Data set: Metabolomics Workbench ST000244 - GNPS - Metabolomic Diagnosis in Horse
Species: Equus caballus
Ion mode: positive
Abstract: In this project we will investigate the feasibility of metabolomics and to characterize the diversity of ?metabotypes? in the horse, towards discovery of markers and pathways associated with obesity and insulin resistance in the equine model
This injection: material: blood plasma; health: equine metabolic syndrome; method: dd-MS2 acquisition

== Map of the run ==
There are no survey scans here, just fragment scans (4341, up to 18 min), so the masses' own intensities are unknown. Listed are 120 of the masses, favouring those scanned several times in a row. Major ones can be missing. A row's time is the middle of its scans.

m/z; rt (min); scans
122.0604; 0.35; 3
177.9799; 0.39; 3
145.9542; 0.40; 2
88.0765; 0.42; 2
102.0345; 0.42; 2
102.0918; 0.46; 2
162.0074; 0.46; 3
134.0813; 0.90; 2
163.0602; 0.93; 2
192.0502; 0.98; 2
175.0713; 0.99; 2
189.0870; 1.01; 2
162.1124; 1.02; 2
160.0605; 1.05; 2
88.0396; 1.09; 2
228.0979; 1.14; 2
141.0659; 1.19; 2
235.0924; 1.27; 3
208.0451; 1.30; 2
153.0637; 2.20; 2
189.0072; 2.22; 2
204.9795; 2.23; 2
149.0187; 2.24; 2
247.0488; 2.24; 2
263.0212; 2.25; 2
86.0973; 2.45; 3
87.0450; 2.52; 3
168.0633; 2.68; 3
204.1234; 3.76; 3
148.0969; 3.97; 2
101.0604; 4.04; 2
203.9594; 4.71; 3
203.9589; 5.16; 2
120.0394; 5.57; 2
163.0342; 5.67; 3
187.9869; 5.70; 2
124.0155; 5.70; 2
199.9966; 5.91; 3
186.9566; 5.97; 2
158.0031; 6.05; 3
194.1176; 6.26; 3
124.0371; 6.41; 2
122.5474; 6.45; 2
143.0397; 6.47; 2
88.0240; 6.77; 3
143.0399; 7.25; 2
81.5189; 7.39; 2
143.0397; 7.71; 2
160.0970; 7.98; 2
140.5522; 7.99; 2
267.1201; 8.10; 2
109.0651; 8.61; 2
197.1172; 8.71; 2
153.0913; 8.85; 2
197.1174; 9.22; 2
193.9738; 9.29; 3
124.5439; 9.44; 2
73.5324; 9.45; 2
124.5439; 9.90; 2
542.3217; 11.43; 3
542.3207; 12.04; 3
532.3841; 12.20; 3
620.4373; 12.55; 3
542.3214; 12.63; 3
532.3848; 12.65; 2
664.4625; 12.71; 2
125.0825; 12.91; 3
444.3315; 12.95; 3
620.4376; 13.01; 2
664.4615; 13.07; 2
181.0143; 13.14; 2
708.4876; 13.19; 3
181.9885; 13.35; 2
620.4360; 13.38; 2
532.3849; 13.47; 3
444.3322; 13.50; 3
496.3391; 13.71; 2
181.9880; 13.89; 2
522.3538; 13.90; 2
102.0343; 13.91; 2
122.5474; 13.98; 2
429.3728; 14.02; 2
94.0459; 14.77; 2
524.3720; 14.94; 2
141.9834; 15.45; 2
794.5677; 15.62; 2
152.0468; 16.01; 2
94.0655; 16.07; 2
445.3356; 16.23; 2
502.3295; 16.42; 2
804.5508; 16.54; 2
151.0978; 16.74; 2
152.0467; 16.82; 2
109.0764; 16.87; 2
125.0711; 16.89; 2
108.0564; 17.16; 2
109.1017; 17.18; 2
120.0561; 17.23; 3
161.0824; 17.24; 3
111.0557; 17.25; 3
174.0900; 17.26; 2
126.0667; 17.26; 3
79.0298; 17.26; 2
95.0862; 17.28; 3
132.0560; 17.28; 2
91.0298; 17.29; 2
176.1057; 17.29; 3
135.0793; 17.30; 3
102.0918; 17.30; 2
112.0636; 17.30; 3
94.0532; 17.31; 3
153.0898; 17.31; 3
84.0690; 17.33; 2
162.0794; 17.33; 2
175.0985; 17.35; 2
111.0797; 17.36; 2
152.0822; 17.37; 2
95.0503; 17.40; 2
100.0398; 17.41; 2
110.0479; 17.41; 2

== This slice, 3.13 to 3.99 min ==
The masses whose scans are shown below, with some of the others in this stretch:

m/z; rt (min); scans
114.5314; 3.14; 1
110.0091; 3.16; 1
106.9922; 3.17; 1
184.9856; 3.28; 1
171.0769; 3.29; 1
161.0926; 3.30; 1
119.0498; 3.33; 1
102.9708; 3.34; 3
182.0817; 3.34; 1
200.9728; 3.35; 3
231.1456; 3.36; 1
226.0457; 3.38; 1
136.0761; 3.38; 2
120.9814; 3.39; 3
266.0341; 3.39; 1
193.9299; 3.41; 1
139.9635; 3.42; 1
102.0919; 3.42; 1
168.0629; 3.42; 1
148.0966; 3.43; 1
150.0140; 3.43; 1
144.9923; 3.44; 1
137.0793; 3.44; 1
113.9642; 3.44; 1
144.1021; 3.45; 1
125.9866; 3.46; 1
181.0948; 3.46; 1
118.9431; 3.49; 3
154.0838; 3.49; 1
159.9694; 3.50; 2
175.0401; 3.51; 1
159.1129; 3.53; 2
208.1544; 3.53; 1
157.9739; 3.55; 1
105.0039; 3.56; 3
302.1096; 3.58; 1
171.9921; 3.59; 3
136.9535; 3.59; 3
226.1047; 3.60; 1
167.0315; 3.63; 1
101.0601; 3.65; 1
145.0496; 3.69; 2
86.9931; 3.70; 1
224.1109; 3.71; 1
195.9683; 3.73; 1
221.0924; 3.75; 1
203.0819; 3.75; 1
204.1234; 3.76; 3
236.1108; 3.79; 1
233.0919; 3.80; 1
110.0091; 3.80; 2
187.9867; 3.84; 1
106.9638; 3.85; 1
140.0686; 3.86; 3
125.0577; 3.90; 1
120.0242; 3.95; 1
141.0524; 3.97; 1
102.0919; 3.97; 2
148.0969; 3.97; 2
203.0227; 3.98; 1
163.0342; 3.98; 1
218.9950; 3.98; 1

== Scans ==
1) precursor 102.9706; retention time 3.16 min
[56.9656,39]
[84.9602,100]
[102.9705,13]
Reads as inorganic or metal-containing ion.

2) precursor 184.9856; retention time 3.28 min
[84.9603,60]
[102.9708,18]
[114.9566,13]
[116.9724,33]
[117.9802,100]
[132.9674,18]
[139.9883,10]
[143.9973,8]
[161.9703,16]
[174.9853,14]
Reads as inorganic or metal-containing ion.

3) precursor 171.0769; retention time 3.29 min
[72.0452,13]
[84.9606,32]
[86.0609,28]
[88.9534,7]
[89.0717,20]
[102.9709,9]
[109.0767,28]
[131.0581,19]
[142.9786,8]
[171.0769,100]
Best ion formula, uncertain: C7H11N2O3+. The call may need more than this one scan.
Assigned peaks: 72.0452 C3H6NO+; 86.0609 C4H8NO+; 89.0717 C3H9N2O+; 109.0767 C6H9N2+; 171.0769 C7H11N2O3+ precursor

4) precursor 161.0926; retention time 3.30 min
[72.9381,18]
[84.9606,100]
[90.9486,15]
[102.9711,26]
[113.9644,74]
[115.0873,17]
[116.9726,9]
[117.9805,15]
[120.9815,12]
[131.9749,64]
Mass differences fit CH2O2 to 115.0873. Fragments with one fitting formula: 115.0873 C5H11N2O+.

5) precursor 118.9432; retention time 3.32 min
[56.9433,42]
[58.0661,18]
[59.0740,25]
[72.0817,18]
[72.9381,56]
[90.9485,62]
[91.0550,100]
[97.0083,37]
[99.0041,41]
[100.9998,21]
Reads as iron adduct ion (FeCH3O3+).

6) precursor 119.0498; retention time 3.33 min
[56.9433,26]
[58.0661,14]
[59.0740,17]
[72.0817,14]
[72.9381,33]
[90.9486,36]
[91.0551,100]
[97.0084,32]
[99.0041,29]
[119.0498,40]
Best ion formula, uncertain: C8H7O+. May be an in-source fragment.

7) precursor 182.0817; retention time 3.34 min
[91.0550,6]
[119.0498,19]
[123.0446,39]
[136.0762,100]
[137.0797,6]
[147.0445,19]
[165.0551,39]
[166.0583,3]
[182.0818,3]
[M+H]+ of Tyrosine (C9H11NO3); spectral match. NC(Cc1ccc(O)cc1)C(=O)O. Compound class: Carboxylic acids and derivatives.
Assigned peaks: 91.0550 C7H7+; 119.0498 C8H7O+; 123.0446 C7H7O2+; 136.0762 C8H10NO+; 147.0445 C9H7O2+; 165.0551 C9H9O3+; 182.0818 C9H12NO3+ precursor

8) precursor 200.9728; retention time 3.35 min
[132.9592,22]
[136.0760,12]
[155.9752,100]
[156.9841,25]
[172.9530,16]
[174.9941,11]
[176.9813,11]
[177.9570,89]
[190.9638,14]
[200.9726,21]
Reads as inorganic or metal-containing ion.

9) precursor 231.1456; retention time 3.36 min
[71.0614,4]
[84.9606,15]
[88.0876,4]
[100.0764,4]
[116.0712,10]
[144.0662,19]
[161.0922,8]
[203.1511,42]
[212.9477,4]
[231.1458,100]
Best ion formula, uncertain: C9H19N4O3+. The call may need more than this one scan.
Assigned peaks: 71.0614 C3H7N2+; 88.0876 C3H10N3+; 100.0764 C5H10NO+; 116.0712 C5H10NO2+; 144.0662 C6H10NO3+; 161.0922 C6H13N2O3+; 203.1511 C8H19N4O2+; 231.1458 C9H19N4O3+ precursor
Chance of each structure for C9H18N4O3 [M+H]+: CN=C(NC)NCCCC(NC=O)C(=O)O (in silico), p=12%; something else, p=88%

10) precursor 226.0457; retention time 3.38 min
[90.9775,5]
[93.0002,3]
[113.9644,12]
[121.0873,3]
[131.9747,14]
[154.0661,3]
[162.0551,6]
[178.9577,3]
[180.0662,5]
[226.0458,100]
Comes out with scan 7, and together they fit one molecule, C9H11NO3, as [M+H]+ there and [M+2Na-H]+ here. Going by this scan only: Reads as inorganic or metal-containing ion.

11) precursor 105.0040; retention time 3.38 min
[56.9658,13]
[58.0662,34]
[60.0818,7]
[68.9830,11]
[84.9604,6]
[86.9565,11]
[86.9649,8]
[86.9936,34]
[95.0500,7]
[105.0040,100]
Mass differences fit H2O to 86.9936, 2 H2O to 68.9830.

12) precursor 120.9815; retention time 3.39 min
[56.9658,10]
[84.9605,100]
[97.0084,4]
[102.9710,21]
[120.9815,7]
Reads as inorganic or metal-containing ion.

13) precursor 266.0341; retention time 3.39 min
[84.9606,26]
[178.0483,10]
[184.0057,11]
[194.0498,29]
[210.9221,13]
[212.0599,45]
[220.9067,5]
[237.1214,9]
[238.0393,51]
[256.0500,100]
Reads as calcium adduct ion (CaC10H12NO5+).

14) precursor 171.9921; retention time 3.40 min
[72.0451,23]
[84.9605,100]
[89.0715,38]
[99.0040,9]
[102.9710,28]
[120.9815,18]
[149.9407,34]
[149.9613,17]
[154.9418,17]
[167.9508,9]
Reads as inorganic or metal-containing ion.

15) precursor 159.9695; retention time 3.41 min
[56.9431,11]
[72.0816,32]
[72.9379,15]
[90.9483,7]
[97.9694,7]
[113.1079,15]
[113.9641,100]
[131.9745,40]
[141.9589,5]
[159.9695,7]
Reads as inorganic or metal-containing ion.

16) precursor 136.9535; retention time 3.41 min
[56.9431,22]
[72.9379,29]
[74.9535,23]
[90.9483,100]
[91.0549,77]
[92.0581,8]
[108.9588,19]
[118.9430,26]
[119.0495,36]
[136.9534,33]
Reads as iron adduct ion (FeCH5O4+).

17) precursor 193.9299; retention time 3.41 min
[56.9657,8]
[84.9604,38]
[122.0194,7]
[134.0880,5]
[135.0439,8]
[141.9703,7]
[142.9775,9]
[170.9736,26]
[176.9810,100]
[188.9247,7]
Reads as inorganic or metal-containing ion.

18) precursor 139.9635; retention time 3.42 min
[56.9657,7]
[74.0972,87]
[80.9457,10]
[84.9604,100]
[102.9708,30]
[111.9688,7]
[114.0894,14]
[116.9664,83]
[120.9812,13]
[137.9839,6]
Reads as inorganic or metal-containing ion.

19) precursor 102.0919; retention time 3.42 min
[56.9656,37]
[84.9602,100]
Best ion formula, uncertain: C5H12NO+. Some main peaks are unassigned, so the spectrum may be mixed.

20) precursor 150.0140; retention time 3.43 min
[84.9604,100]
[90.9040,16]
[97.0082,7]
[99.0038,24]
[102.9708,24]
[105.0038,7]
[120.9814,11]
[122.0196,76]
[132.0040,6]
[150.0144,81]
Reads as inorganic or metal-containing ion.

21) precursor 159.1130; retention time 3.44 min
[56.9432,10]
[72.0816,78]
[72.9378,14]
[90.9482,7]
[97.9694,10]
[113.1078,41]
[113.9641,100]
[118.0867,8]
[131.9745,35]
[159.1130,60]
The ion is C7H15N2O2+. Another ion of the same compound would help confirm this.

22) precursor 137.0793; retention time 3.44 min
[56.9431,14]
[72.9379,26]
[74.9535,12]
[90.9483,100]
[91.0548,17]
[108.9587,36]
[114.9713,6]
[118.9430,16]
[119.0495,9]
Best ion formula, uncertain: C8H10NO+. The selected precursor is its M+1 isotope peak.

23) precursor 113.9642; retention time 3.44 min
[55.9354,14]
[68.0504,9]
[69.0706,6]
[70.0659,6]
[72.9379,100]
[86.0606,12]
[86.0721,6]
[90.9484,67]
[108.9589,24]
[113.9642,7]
Reads as iron adduct ion (FeC2H4NO+).

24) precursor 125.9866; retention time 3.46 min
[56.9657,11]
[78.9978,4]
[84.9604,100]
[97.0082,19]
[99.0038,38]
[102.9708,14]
Reads as inorganic or metal-containing ion.

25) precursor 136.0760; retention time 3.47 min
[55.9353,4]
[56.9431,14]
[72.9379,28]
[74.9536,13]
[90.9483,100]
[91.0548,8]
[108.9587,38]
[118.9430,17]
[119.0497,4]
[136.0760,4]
The ion is C8H10NO+. Some main peaks are unassigned, so the spectrum may be mixed.

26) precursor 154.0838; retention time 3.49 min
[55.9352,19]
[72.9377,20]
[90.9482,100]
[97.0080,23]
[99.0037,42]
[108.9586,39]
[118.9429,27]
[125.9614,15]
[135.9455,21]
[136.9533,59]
Best ion formula, uncertain: C6H13NNaO2+. Some main peaks are unassigned, so the spectrum may be mixed.

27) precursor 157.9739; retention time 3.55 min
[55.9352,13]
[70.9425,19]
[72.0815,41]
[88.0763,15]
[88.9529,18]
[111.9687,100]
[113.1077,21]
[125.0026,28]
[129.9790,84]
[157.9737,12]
Reads as inorganic or metal-containing ion.

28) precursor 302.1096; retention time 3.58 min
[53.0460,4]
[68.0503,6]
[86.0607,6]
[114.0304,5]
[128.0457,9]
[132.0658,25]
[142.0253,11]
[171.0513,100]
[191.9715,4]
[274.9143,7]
Fragments with one fitting formula: 132.0658 C5H10NO3+, 86.0607 C4H8NO+, 68.0503 C4H6N+.

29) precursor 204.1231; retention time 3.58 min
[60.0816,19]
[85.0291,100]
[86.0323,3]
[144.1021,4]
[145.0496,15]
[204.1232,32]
C9H18NO4, seen as [M]+. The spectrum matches Acetylcarnitine, CC(=O)OC(CC(=O)O)C[N+](C)(C)C (MSI level 2). Lipid shorthand: CAR 2:0. Belongs to Fatty Acyls.
Assigned peaks: 60.0816 C3H10N+ protonated trimethylamine; 85.0291 C4H5O2+ acylcarnitine marker; 144.1021 C7H14NO2+; 145.0496 C6H9O4+ (*CC(CC(=O)O)OC(C)=O); 204.1232 C9H18NO4+ precursor

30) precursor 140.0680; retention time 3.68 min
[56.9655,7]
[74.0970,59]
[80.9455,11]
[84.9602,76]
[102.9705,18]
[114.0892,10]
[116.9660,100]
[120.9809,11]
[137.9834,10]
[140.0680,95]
The ion is C5H11NNaO2+. Another ion of the same compound would help confirm this. Some main peaks are unassigned, so the spectrum may be mixed.

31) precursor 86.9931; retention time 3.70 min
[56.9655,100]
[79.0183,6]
Reads as inorganic or metal-containing ion.

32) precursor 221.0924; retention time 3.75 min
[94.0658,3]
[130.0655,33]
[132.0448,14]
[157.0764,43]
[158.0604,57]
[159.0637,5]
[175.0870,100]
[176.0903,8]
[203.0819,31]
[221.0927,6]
Likely formula C11H12N2O3 ([M+H]+, ion C11H13N2O3+). Likely class: Indoles and derivatives.
Assigned peaks: 130.0655 C9H8N+; 132.0448 C8H6NO+; 157.0764 C10H9N2+; 158.0604 C10H8NO+; 175.0870 C10H11N2O+; 203.0819 C11H11N2O2+; 221.0927 C11H13N2O3+ precursor
Chance of each structure for C11H12N2O3 [M+H]+: Oxindolylalanine, NC(CC1C(=O)Nc2ccccc21)C(=O)O, p=37%; O=C(O)C1CC2c3ccccc3NOC2N1, p=4%; 2-(3-amino-2-oxo-3,4-dihydro-1H-quinolin-4-yl)acetic acid, NC1C(=O)Nc2ccccc2C1CC(=O)O, p=4%; O=C(O)C1CC2(O)c3ccccc3NC2N1, p=3%; something else, p=52%

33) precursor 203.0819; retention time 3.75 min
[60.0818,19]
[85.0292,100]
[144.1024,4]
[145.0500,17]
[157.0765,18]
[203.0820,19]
The ion is C11H11N2O2+.
Assigned peaks: 85.0292 C4H5O2+; 157.0765 C10H9N2+; 203.0820 C11H11N2O2+ precursor

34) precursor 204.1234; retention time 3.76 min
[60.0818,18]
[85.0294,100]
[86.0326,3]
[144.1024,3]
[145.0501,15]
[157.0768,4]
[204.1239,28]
C9H18NO4, seen as [M]+. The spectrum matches Acetylcarnitine, CC(=O)OC(CC(=O)O)C[N+](C)(C)C (MSI level 2). Class: Lipids and lipid-like molecules / Fatty Acyls.
Assigned peaks: 60.0818 C3H10N+ protonated trimethylamine; 85.0294 C4H5O2+ acylcarnitine marker; 144.1024 C7H14NO2+; 145.0501 C6H9O4+ (*CC(CC(=O)O)OC(C)=O); 204.1239 C9H18NO4+ precursor

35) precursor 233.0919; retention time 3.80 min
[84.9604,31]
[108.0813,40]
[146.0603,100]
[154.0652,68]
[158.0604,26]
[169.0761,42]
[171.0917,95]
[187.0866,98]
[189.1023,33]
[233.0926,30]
The ion is C12H13N2O3+.
Assigned peaks: 108.0813 C7H10N+; 146.0603 C9H8NO+; 154.0652 C11H8N+; 158.0604 C10H8NO+; 169.0761 C11H9N2+; 171.0917 C11H11N2+; 187.0866 C11H11N2O+; 189.1023 C11H13N2O+; 233.0926 C12H13N2O3+ precursor
Chance of each structure for C12H12N2O3 [M+H]+: 2-oxospiro[1H-indole-3,4'-pyrrolidine]-2'-carboxylic acid, O=C(O)C1CC2(CN1)C(=O)Nc1ccccc12, p=29%; O=C(O)C1CC2(CNc3ccccc32)C(=O)N1, p=4%; something else, p=67%

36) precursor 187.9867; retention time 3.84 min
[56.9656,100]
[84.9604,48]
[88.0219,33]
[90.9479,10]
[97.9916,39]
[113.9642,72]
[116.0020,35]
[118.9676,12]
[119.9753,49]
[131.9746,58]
Reads as inorganic or metal-containing ion.

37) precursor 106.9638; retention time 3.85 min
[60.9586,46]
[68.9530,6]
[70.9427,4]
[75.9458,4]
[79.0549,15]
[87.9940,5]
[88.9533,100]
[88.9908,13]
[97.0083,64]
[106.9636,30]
Mass differences fit H2O to 88.9533, CH2O2 to 60.9586.

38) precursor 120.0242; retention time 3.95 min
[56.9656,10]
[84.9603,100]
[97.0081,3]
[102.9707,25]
Reads as inorganic or metal-containing ion.

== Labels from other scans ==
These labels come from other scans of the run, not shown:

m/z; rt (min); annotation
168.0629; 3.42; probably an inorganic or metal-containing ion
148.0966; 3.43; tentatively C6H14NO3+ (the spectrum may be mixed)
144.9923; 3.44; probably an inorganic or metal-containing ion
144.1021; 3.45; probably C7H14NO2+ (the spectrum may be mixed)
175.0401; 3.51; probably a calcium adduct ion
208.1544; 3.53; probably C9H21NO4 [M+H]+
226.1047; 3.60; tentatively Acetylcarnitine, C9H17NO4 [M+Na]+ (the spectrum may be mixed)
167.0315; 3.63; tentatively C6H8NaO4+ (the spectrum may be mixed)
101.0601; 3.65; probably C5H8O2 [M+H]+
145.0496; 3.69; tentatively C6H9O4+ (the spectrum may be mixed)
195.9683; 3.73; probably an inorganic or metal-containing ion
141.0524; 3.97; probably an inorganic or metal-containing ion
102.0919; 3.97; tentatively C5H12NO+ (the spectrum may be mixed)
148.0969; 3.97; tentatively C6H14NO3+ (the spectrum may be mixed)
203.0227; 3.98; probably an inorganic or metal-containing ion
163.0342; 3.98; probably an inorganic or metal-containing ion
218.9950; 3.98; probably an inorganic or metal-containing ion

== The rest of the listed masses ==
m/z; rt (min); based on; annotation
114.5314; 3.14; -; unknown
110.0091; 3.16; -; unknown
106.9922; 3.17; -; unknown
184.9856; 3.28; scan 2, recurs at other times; probably an inorganic or metal-containing ion (perhaps background, or a peak's tail)
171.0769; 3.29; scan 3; tentatively C7H11N2O3+
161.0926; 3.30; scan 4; unknown
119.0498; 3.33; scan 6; tentatively C8H7O+
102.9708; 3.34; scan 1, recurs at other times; probably an inorganic or metal-containing ion (perhaps background, or a peak's tail)
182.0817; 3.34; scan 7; putatively Tyrosine, C9H11NO3 [M+H]+
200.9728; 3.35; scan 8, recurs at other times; probably an inorganic or metal-containing ion (perhaps background, or a peak's tail)
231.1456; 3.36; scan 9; tentatively C9H19N4O3+
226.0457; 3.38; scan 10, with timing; probably [M+2Na-H]+ of the molecule that gives 182.0817 (putatively Tyrosine)
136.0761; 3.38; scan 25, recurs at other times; probably C8H10NO+ (the spectrum may be mixed) (perhaps background, or a peak's tail)
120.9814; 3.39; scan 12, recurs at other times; probably an inorganic or metal-containing ion (perhaps background, or a peak's tail)
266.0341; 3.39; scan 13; probably a calcium adduct ion
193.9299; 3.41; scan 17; probably an inorganic or metal-containing ion
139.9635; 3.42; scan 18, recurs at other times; probably an inorganic or metal-containing ion (perhaps background, or a peak's tail)
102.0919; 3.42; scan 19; tentatively C5H12NO+ (the spectrum may be mixed)
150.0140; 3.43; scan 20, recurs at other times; probably an inorganic or metal-containing ion (perhaps background, or a peak's tail)
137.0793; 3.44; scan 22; perhaps an isotope peak of C8H10NO+
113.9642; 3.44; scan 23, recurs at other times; probably an iron adduct ion (perhaps background, or a peak's tail)
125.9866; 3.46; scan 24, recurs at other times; probably an inorganic or metal-containing ion (perhaps background, or a peak's tail)
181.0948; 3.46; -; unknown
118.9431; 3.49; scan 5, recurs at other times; probably an iron adduct ion (perhaps background, or a peak's tail)
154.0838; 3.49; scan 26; tentatively C6H13NNaO2+ (the spectrum may be mixed)
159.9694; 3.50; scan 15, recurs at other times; probably an inorganic or metal-containing ion (perhaps background, or a peak's tail)
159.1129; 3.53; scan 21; probably C7H15N2O2+
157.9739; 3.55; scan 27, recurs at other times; probably an inorganic or metal-containing ion (perhaps background, or a peak's tail)
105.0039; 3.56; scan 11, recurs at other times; unknown (perhaps background, or a peak's tail)
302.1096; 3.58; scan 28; unknown
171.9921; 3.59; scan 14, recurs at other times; probably an inorganic or metal-containing ion (perhaps background, or a peak's tail)
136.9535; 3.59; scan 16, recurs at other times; probably an iron adduct ion (perhaps background, or a peak's tail)
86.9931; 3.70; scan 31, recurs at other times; probably an inorganic or metal-containing ion (perhaps background, or a peak's tail)
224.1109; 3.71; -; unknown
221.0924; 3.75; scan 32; probably C11H12N2O3 [M+H]+
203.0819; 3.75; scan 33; C11H11N2O2+
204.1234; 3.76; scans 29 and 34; putatively Acetylcarnitine, C9H18NO4 [M]+
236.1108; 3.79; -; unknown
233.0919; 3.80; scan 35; C12H13N2O3+
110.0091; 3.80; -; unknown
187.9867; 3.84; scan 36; probably an inorganic or metal-containing ion
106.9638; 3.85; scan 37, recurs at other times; unknown (perhaps background, or a peak's tail)
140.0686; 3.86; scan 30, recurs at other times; probably C5H11NNaO2+ (the spectrum may be mixed) (perhaps background, or a peak's tail)
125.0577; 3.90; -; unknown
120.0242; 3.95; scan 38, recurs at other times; probably an inorganic or metal-containing ion (perhaps background, or a peak's tail)

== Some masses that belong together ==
- At 3.34 min, 2 masses probably come from one molecule, putatively Tyrosine (C9H11NO3): 182.0817 [M+H]+ and 226.0457 [M+2Na-H]+.